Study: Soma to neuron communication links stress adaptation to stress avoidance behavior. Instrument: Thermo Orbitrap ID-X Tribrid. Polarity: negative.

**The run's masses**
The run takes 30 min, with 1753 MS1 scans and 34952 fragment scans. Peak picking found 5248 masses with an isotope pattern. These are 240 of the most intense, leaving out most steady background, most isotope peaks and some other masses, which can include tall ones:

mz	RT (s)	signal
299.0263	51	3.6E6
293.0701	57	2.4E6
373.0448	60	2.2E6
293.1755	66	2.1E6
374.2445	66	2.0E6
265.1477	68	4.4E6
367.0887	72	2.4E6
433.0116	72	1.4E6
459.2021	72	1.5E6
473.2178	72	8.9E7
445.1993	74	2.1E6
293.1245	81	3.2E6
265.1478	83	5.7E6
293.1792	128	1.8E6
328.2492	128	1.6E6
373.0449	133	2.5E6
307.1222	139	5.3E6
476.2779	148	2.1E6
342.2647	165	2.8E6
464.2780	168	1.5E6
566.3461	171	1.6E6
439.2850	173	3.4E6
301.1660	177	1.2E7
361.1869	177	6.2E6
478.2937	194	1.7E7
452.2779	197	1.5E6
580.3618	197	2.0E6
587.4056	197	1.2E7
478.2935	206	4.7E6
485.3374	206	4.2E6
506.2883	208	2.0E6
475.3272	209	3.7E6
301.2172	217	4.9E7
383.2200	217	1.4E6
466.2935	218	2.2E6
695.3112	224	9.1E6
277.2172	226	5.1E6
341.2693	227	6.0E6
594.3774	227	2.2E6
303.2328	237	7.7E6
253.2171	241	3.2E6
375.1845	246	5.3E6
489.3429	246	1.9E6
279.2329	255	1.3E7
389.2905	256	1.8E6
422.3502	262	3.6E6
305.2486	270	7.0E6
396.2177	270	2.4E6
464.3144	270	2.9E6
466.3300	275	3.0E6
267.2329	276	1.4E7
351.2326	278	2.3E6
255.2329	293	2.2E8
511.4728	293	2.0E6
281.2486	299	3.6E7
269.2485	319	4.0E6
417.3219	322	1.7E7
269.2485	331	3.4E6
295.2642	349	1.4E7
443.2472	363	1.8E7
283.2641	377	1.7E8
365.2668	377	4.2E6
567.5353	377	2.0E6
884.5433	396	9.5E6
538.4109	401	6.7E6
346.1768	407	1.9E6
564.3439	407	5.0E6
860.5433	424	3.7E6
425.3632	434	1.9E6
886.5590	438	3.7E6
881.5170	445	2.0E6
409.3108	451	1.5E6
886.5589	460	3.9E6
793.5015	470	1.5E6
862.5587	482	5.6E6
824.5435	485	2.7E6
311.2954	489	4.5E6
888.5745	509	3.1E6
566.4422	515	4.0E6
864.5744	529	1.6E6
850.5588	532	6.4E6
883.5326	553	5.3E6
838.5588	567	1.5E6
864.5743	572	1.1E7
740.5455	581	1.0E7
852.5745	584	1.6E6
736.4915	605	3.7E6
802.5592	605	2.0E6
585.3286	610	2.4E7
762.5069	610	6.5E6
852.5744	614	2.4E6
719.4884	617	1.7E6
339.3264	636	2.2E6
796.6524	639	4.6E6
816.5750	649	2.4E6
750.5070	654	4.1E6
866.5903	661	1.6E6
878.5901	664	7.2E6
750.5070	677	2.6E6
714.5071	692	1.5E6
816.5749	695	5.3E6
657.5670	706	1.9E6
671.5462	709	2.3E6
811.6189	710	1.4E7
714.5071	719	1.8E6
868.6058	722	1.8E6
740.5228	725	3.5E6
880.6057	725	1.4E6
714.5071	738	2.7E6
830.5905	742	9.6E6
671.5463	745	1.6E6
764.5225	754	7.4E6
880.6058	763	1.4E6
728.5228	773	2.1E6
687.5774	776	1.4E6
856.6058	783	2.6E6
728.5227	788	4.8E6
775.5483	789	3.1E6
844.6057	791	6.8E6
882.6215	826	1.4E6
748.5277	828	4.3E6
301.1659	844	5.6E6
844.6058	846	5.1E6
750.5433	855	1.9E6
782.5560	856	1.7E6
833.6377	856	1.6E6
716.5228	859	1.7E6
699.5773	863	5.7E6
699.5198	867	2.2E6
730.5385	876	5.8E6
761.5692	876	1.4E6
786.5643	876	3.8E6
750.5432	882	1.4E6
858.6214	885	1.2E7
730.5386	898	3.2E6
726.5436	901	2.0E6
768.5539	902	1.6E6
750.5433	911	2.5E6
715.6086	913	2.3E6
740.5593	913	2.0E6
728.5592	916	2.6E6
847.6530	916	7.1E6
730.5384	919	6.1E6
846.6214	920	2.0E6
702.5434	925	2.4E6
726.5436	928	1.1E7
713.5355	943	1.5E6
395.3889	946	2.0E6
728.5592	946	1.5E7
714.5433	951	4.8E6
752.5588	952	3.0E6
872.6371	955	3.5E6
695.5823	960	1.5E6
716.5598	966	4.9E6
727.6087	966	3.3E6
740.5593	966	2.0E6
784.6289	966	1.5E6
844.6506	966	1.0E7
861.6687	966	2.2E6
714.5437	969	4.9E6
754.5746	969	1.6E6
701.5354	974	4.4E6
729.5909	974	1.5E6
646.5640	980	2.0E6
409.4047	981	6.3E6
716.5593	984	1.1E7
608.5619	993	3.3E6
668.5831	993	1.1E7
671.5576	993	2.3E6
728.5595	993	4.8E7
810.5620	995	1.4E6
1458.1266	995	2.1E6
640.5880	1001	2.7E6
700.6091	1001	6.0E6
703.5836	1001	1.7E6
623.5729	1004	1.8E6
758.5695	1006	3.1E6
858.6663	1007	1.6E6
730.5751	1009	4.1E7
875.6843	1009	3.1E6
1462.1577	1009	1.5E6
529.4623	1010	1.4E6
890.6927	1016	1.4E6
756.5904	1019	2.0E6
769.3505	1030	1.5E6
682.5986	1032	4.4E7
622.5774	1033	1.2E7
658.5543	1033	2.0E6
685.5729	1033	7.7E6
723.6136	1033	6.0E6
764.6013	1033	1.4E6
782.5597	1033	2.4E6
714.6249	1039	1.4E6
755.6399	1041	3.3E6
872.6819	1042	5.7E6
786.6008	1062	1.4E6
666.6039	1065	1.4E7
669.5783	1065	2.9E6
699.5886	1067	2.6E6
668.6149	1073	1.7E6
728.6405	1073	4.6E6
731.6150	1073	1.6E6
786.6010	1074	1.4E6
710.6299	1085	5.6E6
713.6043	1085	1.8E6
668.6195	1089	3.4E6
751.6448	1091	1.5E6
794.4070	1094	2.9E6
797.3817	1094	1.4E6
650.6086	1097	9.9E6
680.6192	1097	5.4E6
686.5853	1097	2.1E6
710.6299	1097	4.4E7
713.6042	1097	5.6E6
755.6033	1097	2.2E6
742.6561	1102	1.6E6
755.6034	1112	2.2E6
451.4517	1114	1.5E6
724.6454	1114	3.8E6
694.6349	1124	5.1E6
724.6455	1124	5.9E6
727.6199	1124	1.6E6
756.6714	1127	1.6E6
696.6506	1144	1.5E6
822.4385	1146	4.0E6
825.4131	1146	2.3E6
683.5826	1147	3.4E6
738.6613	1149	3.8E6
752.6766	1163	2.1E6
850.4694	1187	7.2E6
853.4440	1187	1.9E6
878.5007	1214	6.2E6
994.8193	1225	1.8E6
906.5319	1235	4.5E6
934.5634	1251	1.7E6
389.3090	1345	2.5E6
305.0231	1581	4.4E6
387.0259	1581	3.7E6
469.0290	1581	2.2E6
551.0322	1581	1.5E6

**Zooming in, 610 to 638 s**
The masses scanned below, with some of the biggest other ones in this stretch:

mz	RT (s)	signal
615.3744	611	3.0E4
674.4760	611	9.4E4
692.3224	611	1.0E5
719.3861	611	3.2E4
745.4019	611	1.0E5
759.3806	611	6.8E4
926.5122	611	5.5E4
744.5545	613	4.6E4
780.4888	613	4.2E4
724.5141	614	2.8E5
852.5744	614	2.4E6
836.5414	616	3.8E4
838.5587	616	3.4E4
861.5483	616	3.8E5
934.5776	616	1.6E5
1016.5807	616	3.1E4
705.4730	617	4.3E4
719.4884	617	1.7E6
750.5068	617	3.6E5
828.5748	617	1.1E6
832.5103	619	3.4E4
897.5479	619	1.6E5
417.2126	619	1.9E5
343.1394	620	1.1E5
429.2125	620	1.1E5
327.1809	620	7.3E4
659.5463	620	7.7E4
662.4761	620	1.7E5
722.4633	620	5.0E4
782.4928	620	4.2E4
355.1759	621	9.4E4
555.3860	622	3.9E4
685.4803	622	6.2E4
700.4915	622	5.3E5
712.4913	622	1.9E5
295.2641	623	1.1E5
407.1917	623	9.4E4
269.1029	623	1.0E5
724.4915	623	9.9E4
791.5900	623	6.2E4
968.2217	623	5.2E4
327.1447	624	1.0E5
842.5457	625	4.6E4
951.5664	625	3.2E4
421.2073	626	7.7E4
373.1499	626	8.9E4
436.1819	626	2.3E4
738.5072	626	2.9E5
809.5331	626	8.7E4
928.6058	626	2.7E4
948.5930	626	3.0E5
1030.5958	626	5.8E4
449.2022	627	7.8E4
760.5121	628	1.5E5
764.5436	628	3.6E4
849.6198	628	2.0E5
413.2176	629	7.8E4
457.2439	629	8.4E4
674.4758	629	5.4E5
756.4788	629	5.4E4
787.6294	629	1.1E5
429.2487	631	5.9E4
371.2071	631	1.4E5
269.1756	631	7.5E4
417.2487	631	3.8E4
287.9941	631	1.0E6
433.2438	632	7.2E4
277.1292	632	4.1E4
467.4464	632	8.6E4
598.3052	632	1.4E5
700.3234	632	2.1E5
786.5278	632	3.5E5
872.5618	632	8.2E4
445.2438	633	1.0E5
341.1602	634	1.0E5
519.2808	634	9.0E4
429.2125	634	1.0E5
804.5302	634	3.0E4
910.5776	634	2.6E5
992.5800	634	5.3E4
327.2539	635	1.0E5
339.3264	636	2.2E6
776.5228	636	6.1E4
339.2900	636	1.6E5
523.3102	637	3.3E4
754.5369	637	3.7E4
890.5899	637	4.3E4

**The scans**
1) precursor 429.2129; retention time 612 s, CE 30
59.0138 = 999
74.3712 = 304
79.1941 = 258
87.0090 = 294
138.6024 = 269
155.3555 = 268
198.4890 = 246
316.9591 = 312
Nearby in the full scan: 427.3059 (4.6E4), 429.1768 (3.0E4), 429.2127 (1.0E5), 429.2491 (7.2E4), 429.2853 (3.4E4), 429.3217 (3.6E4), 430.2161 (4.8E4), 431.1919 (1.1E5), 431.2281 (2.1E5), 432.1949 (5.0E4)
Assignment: Ion formula probably C21H33O9-. This ion alone may not settle the call. Some main peaks are unassigned, so the spectrum may be mixed. The spectrum may be mixed.

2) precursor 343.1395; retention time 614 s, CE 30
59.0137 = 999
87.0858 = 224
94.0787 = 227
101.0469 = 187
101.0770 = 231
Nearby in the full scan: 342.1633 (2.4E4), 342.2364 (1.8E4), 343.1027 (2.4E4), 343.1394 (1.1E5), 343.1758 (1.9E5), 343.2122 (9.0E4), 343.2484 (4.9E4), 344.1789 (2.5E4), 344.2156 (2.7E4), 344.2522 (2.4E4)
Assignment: Ion formula probably C16H23O8-. The spectrum may be mixed.
Peak assignments:
59.0137 C2H3O2-

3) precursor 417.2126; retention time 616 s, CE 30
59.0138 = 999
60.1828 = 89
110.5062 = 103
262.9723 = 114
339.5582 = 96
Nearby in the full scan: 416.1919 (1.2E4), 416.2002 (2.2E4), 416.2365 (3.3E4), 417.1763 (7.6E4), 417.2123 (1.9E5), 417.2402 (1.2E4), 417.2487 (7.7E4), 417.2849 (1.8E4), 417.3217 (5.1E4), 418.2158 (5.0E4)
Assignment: Ion formula C20H33O9-; adduct and structure open. This scan alone may not settle the call. The spectrum may be mixed.
Peak assignments:
59.0138 C2H3O2-

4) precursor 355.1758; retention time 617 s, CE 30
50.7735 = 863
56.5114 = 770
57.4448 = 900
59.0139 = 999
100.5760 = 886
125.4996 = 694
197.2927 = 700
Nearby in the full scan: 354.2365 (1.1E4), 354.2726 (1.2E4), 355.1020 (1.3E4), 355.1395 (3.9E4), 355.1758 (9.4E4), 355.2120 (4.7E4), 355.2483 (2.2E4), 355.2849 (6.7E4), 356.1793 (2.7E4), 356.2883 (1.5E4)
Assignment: Ion formula C18H27O7-; adduct and structure open. This scan alone may not settle the call. Some main peaks are unassigned, so the spectrum may be mixed. The spectrum may be mixed.

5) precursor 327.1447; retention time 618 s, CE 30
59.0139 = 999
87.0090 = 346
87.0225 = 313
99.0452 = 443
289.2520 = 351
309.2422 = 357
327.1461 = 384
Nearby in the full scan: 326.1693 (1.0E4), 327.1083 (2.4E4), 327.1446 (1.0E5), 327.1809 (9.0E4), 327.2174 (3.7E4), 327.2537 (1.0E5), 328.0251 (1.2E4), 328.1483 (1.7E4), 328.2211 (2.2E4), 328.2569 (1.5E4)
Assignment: Ion formula probably C16H23O7-. The spectrum may be mixed.
Peak assignments:
59.0139 C2H3O2-
87.0090 C3H3O3-
99.0452 C5H7O2-
327.1461 precursor

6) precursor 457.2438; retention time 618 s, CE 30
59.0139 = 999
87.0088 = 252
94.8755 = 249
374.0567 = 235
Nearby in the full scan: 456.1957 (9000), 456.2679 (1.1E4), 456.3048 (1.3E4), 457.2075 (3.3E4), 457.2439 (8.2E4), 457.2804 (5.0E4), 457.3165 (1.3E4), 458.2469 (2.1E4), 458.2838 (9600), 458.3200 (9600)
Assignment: Ion formula probably C23H37O9-. The spectrum may be mixed.
Peak assignments:
59.0139 C2H3O2-
87.0088 C3H3O3-

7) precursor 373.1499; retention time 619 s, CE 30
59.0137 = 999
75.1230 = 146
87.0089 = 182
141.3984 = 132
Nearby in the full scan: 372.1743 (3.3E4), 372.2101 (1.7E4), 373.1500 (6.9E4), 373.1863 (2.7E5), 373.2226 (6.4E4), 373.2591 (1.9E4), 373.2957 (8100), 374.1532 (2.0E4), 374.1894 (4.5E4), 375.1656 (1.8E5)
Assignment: Ion formula C17H25O9-; adduct and structure open. This scan alone may not settle the call. The spectrum may be mixed.
Peak assignments:
59.0137 C2H3O2-
87.0089 C3H3O3-

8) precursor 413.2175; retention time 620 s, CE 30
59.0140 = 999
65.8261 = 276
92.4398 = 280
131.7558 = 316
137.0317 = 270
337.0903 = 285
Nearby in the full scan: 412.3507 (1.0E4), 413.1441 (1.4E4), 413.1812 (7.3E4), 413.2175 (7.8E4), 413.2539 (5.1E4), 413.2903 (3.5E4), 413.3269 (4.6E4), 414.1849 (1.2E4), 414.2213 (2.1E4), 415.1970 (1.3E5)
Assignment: Ion formula probably C21H33O8-. Some main peaks are unassigned, so the spectrum may be mixed. The spectrum may be mixed.

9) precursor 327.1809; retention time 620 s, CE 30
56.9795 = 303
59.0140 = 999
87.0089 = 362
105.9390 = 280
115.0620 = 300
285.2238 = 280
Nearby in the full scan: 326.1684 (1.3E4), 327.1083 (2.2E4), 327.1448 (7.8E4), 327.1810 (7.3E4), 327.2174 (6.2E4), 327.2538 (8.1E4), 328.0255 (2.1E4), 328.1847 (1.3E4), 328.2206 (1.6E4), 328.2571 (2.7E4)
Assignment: Ion formula probably C17H27O6-. The spectrum may be mixed.
Peak assignments:
59.0140 C2H3O2-
87.0089 C3H3O3-

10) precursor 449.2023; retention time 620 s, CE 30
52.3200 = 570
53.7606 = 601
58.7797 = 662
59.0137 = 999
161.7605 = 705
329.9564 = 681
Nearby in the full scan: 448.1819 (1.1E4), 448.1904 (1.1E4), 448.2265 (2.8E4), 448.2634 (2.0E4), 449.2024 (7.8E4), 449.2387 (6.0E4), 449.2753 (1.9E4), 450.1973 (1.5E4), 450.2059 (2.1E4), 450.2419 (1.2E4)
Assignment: Ion formula C20H33O11-; adduct and structure open. This ion alone may not settle the call. Some main peaks are unassigned, so the spectrum may be mixed. The spectrum may be mixed.

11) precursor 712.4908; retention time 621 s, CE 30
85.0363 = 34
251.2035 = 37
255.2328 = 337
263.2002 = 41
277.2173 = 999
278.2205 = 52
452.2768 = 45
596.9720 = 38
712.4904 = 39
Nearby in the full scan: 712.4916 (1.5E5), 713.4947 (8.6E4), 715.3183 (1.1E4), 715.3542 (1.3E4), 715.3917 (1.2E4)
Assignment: C39H71NO8P-; most likely C39H72NO8P as [M-H]-. No structure assigned.
Peak assignments:
255.2328 C16H31O2-
277.2173 C18H29O2-
712.4904 precursor

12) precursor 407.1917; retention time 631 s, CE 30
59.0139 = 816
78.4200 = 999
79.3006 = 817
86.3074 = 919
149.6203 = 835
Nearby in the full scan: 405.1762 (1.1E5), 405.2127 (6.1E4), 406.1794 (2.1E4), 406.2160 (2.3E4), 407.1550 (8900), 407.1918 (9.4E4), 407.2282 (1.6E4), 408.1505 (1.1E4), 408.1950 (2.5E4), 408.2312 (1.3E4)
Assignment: Ion formula C18H31O10-; adduct and structure open. This ion alone may not settle the call. Some main peaks are unassigned, so the spectrum may be mixed.

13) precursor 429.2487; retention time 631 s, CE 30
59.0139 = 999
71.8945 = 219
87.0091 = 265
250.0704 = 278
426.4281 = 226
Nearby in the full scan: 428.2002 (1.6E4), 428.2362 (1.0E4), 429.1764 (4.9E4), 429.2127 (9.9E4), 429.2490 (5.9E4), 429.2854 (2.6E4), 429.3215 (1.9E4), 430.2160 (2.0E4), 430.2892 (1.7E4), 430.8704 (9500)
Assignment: Ion formula probably C22H37O8-. The spectrum may be mixed.
Peak assignments:
59.0139 C2H3O2-
87.0091 C3H3O3-

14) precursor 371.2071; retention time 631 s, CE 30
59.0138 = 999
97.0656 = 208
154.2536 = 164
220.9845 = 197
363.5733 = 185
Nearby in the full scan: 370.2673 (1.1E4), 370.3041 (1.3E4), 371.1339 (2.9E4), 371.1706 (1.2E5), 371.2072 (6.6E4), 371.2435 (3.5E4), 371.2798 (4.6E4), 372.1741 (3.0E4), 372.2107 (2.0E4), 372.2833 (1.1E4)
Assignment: Ion formula C19H31O7-; adduct and structure open. The spectrum may be mixed.
Peak assignments:
59.0138 C2H3O2-
97.0656 C6H9O-

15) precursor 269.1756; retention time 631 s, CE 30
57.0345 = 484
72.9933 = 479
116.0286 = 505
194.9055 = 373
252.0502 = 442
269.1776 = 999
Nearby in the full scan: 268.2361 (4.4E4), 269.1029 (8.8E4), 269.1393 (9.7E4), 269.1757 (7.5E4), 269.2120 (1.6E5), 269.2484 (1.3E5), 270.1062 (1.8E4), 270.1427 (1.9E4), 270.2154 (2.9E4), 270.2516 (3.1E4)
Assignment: Ion formula probably C15H25O4-. The spectrum may be mixed.

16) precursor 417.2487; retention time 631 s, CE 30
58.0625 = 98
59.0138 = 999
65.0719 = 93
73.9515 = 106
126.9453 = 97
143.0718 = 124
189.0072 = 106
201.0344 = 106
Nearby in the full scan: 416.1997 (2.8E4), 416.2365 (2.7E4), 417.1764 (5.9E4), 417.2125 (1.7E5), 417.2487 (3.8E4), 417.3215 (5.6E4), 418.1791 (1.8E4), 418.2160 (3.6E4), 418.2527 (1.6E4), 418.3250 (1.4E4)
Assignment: Ion formula probably C21H37O8-. The spectrum may be mixed.
Peak assignments:
59.0138 C2H3O2-
143.0718 C7H11O3-

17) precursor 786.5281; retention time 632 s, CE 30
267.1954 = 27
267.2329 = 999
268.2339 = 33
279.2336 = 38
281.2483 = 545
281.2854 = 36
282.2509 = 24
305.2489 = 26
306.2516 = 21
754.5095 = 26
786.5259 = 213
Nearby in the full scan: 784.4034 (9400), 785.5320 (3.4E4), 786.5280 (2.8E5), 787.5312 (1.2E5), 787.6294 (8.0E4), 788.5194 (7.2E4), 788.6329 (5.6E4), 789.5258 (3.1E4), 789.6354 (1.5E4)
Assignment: Ion formula probably C42H77NO10P-.
Peak assignments:
267.2329 C17H31O2-
281.2483 C18H33O2-
786.5259 precursor

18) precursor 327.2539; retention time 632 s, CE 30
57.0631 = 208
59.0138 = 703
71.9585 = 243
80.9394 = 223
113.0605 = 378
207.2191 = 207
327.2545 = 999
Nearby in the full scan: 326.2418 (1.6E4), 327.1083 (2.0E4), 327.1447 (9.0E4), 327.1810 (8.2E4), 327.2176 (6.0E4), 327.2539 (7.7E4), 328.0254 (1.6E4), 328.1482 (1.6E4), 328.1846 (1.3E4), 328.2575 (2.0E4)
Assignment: Ion formula C19H35O4-; adduct and structure open. This scan alone may not settle the call. The spectrum may be mixed.
Peak assignments:
59.0138 C2H3O2-
113.0605 C6H9O2-
327.2545 precursor

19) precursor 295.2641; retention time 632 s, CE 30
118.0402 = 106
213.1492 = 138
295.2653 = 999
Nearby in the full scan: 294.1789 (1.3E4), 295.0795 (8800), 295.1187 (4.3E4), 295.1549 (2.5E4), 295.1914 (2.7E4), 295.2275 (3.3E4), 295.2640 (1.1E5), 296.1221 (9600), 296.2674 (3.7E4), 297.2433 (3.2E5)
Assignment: Ion formula probably C19H35O2-. This scan alone may not settle the call. The spectrum may be mixed.

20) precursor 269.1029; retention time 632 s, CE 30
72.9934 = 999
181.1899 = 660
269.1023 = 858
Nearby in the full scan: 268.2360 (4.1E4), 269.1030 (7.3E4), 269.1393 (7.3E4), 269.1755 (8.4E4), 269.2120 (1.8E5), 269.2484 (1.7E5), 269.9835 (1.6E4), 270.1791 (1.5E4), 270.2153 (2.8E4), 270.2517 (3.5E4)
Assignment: Ion formula probably C13H17O6-. This scan alone may not settle the call. The spectrum may be mixed.
Peak assignments:
72.9934 C2HO3-
269.1023 precursor

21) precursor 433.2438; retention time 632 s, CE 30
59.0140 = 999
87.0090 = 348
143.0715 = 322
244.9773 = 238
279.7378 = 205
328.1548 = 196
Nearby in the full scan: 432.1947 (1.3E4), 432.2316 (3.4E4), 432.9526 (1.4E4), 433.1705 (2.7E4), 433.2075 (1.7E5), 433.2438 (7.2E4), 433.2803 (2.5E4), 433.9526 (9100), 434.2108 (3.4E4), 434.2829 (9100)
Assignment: Ion formula probably C21H37O9-. This scan alone may not settle the call. The spectrum may be mixed.
Peak assignments:
59.0140 C2H3O2-
87.0090 C3H3O3-
143.0715 C7H11O3-

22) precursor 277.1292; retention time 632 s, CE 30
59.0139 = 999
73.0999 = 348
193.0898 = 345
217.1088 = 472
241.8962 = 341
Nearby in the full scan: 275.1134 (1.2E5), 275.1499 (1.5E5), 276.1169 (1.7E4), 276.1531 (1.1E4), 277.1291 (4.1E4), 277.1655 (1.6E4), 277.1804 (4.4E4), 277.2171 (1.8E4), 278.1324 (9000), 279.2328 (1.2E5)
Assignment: Ion formula probably C12H21O7-. The spectrum may be mixed.
Peak assignments:
59.0139 C2H3O2-
217.1088 C10H17O5- (C2H4O2 lost)

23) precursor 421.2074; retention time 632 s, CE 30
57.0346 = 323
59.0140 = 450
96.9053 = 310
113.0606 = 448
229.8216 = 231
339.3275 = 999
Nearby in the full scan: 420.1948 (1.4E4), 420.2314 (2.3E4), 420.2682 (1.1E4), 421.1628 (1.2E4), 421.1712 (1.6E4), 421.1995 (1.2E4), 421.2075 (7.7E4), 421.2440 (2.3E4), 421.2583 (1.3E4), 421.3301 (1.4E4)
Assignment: Ion formula probably C19H33O10-. This scan alone may not settle the call. The spectrum may be mixed.

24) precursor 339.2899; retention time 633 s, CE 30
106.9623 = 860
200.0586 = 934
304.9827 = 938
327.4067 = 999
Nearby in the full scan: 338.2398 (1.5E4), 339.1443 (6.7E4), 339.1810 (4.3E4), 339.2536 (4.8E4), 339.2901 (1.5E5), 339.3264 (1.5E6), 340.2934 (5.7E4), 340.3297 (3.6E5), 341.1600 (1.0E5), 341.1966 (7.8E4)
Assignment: Ion formula probably C21H39O3-. The spectrum may be mixed.

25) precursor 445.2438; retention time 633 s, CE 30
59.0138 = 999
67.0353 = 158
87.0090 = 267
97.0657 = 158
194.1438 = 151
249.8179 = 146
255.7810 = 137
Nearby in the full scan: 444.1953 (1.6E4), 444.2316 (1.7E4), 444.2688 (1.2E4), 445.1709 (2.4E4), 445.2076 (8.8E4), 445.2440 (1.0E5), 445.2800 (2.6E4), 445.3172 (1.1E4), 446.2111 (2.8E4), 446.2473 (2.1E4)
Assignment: Ion formula probably C22H37O9-. This scan alone may not settle the call. The spectrum may be mixed.
Peak assignments:
59.0138 C2H3O2-
87.0090 C3H3O3-
97.0657 C6H9O-

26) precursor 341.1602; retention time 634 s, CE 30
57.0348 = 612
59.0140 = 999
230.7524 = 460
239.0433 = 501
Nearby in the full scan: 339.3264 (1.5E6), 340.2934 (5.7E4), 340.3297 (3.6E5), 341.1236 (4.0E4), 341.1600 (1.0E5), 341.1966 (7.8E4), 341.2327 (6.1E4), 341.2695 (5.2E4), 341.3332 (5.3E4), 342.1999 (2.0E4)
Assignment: Ion formula probably C17H25O7-. The spectrum may be mixed.
Peak assignments:
57.0348 C3H5O-
59.0140 C2H3O2-

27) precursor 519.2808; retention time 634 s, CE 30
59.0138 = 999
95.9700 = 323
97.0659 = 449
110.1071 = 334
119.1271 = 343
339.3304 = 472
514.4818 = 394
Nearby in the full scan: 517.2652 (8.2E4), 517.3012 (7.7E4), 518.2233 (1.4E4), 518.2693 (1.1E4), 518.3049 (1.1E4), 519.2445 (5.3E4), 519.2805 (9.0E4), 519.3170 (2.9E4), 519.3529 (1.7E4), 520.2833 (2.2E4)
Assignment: Ion formula C25H43O11-; adduct and structure open. This scan alone may not settle the call. Some main peaks are unassigned, so the spectrum may be mixed. The spectrum may be mixed.

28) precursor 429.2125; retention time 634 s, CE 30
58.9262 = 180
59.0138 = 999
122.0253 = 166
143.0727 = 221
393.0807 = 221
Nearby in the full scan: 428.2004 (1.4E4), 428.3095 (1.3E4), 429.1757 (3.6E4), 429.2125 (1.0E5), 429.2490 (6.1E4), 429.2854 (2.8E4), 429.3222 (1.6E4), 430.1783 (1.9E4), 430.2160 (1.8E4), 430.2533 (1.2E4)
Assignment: Ion formula probably C21H33O9-. This scan alone may not settle the call. The spectrum may be mixed.
Peak assignments:
59.0138 C2H3O2-

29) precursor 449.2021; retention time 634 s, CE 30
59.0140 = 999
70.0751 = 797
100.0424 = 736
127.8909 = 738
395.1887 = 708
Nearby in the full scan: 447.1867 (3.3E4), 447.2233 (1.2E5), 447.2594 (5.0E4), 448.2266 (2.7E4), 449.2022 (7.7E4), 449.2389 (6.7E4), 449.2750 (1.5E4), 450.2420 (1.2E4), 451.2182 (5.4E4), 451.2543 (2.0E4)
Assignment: Ion formula probably C20H33O11-. This scan alone may not settle the call. Some main peaks are unassigned, so the spectrum may be mixed. The spectrum may be mixed.

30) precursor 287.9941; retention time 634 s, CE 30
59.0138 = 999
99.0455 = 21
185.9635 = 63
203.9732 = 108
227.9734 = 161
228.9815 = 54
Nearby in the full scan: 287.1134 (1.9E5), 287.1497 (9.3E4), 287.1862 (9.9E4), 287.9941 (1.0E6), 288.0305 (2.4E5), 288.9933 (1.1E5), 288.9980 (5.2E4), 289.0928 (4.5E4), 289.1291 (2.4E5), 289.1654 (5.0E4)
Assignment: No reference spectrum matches. Ranked ion formulas (unconfirmed): C6H11NO8PS- 0.50. The first would be C6H12NO8PS as [M-H]-. Assuming C6H11NO8PS-: assigned ions: 227.9734 C4H7NO6PS-, 203.9732 C2H7NO6PS-, 185.9635 C2H5NO5PS-, 59.0138 C2H3O2-. Losses from the precursor: C2H4O2 to 227.9734.

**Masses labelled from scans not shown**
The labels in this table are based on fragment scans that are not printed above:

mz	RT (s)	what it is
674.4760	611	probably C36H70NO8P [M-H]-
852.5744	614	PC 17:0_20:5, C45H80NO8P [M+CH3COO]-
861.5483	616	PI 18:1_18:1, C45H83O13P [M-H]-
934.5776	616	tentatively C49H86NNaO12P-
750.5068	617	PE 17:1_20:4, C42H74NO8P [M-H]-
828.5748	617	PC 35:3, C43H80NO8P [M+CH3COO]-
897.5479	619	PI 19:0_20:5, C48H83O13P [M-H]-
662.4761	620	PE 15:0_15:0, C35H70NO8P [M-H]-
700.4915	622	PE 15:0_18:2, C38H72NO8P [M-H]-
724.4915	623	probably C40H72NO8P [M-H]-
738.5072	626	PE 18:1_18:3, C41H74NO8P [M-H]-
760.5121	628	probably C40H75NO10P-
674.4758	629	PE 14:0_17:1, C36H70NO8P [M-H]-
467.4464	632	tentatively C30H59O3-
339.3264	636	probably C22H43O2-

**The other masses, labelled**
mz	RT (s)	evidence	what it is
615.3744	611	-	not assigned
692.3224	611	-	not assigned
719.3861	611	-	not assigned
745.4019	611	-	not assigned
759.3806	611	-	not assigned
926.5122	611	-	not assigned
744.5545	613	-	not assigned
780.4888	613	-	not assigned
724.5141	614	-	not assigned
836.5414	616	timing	probably [M-H+HCOONa]- of the molecule that gives 828.5748 (PC 35:3)
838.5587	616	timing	probably [M+HCOO]- of the molecule that gives 852.5744 (PC 17:0_20:5)
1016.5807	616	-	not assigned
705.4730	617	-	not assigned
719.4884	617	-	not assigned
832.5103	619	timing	probably [M-H+CH3COONa]- of the molecule that gives 750.5068 (PE 17:1_20:4)
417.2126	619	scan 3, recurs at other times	probably C20H33O9- (the spectrum may be mixed) (perhaps background, or a peak's tail)
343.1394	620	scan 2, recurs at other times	tentatively C16H23O8- (the spectrum may be mixed) (perhaps background, or a peak's tail)
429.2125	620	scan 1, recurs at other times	tentatively C21H33O9- (the spectrum may be mixed) (perhaps background, or a peak's tail)
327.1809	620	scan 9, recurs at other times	tentatively C17H27O6- (the spectrum may be mixed) (perhaps background, or a peak's tail)
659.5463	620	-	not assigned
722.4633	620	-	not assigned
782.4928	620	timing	probably [M-H+CH3COONa]- of the molecule that gives 700.4915 (PE 15:0_18:2)
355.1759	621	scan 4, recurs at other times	probably C18H27O7- (the spectrum may be mixed) (perhaps background, or a peak's tail)
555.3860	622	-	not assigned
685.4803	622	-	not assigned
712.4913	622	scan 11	probably C39H72NO8P [M-H]-
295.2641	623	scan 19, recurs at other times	tentatively C19H35O2- (the spectrum may be mixed) (perhaps background, or a peak's tail)
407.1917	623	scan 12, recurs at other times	probably C18H31O10- (the spectrum may be mixed) (perhaps background, or a peak's tail)
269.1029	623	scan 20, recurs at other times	tentatively C13H17O6- (the spectrum may be mixed) (perhaps background, or a peak's tail)
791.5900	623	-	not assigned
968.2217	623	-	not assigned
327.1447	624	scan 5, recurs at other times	tentatively C16H23O7- (the spectrum may be mixed) (perhaps background, or a peak's tail)
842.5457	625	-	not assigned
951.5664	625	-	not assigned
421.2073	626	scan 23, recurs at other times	tentatively C19H33O10- (the spectrum may be mixed) (perhaps background, or a peak's tail)
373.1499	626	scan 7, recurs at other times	probably C17H25O9- (the spectrum may be mixed) (perhaps background, or a peak's tail)
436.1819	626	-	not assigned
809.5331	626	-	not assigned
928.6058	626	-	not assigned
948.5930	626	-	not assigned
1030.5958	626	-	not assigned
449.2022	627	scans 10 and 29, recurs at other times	probably C20H33O11- (the spectrum may be mixed) (perhaps background, or a peak's tail)
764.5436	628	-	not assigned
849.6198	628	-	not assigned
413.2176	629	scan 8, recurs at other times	tentatively C21H33O8- (the spectrum may be mixed) (perhaps background, or a peak's tail)
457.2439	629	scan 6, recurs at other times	tentatively C23H37O9- (the spectrum may be mixed) (perhaps background, or a peak's tail)
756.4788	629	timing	probably [M-H+CH3COONa]- of the molecule that gives 674.4758 (PE 14:0_17:1)
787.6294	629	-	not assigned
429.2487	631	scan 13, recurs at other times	tentatively C22H37O8- (the spectrum may be mixed) (perhaps background, or a peak's tail)
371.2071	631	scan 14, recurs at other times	C19H31O7- (the spectrum may be mixed) (perhaps background, or a peak's tail)
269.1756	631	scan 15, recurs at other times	tentatively C15H25O4- (the spectrum may be mixed) (perhaps background, or a peak's tail)
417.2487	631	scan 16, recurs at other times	tentatively C21H37O8- (the spectrum may be mixed) (perhaps background, or a peak's tail)
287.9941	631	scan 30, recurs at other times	not assigned (perhaps background, or a peak's tail)
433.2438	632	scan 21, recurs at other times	tentatively C21H37O9- (the spectrum may be mixed) (perhaps background, or a peak's tail)
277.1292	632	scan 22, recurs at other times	tentatively C12H21O7- (the spectrum may be mixed) (perhaps background, or a peak's tail)
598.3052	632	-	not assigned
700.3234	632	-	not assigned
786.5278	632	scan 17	tentatively C42H77NO10P-
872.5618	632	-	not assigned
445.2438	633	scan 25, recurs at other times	tentatively C22H37O9- (the spectrum may be mixed) (perhaps background, or a peak's tail)
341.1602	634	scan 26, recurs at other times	tentatively C17H25O7- (the spectrum may be mixed) (perhaps background, or a peak's tail)
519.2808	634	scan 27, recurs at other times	probably C25H43O11- (the spectrum may be mixed) (perhaps background, or a peak's tail)
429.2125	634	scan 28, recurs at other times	tentatively C21H33O9- (the spectrum may be mixed) (perhaps background, or a peak's tail)
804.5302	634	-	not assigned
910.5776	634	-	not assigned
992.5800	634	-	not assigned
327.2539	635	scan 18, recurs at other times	probably C19H35O4- (the spectrum may be mixed) (perhaps background, or a peak's tail)
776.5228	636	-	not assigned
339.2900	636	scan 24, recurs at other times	tentatively C21H39O3- (the spectrum may be mixed) (perhaps background, or a peak's tail)
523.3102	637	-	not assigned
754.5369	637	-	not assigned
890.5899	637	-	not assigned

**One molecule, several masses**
- At 614 s, 2 masses probably come from one molecule, PC 17:0_20:5 (C45H80NO8P): 852.5744 [M+CH3COO]- and 838.5587 [M+HCOO]-.
- At 617 s, 2 masses probably come from one molecule, PC 35:3 (C43H80NO8P): 828.5748 [M+CH3COO]- and 836.5414 [M-H+HCOONa]-.
- At 617 s, 2 masses probably come from one molecule, PE 17:1_20:4 (C42H74NO8P): 750.5068 [M-H]- and 832.5103 [M-H+CH3COONa]-.
- At 622 s, 2 masses probably come from one molecule, PE 15:0_18:2 (C38H72NO8P): 700.4915 [M-H]- and 782.4928 [M-H+CH3COONa]-.
- At 629 s, 2 masses probably come from one molecule, PE 14:0_17:1 (C36H70NO8P): 674.4758 [M-H]- and 756.4788 [M-H+CH3COONa]-.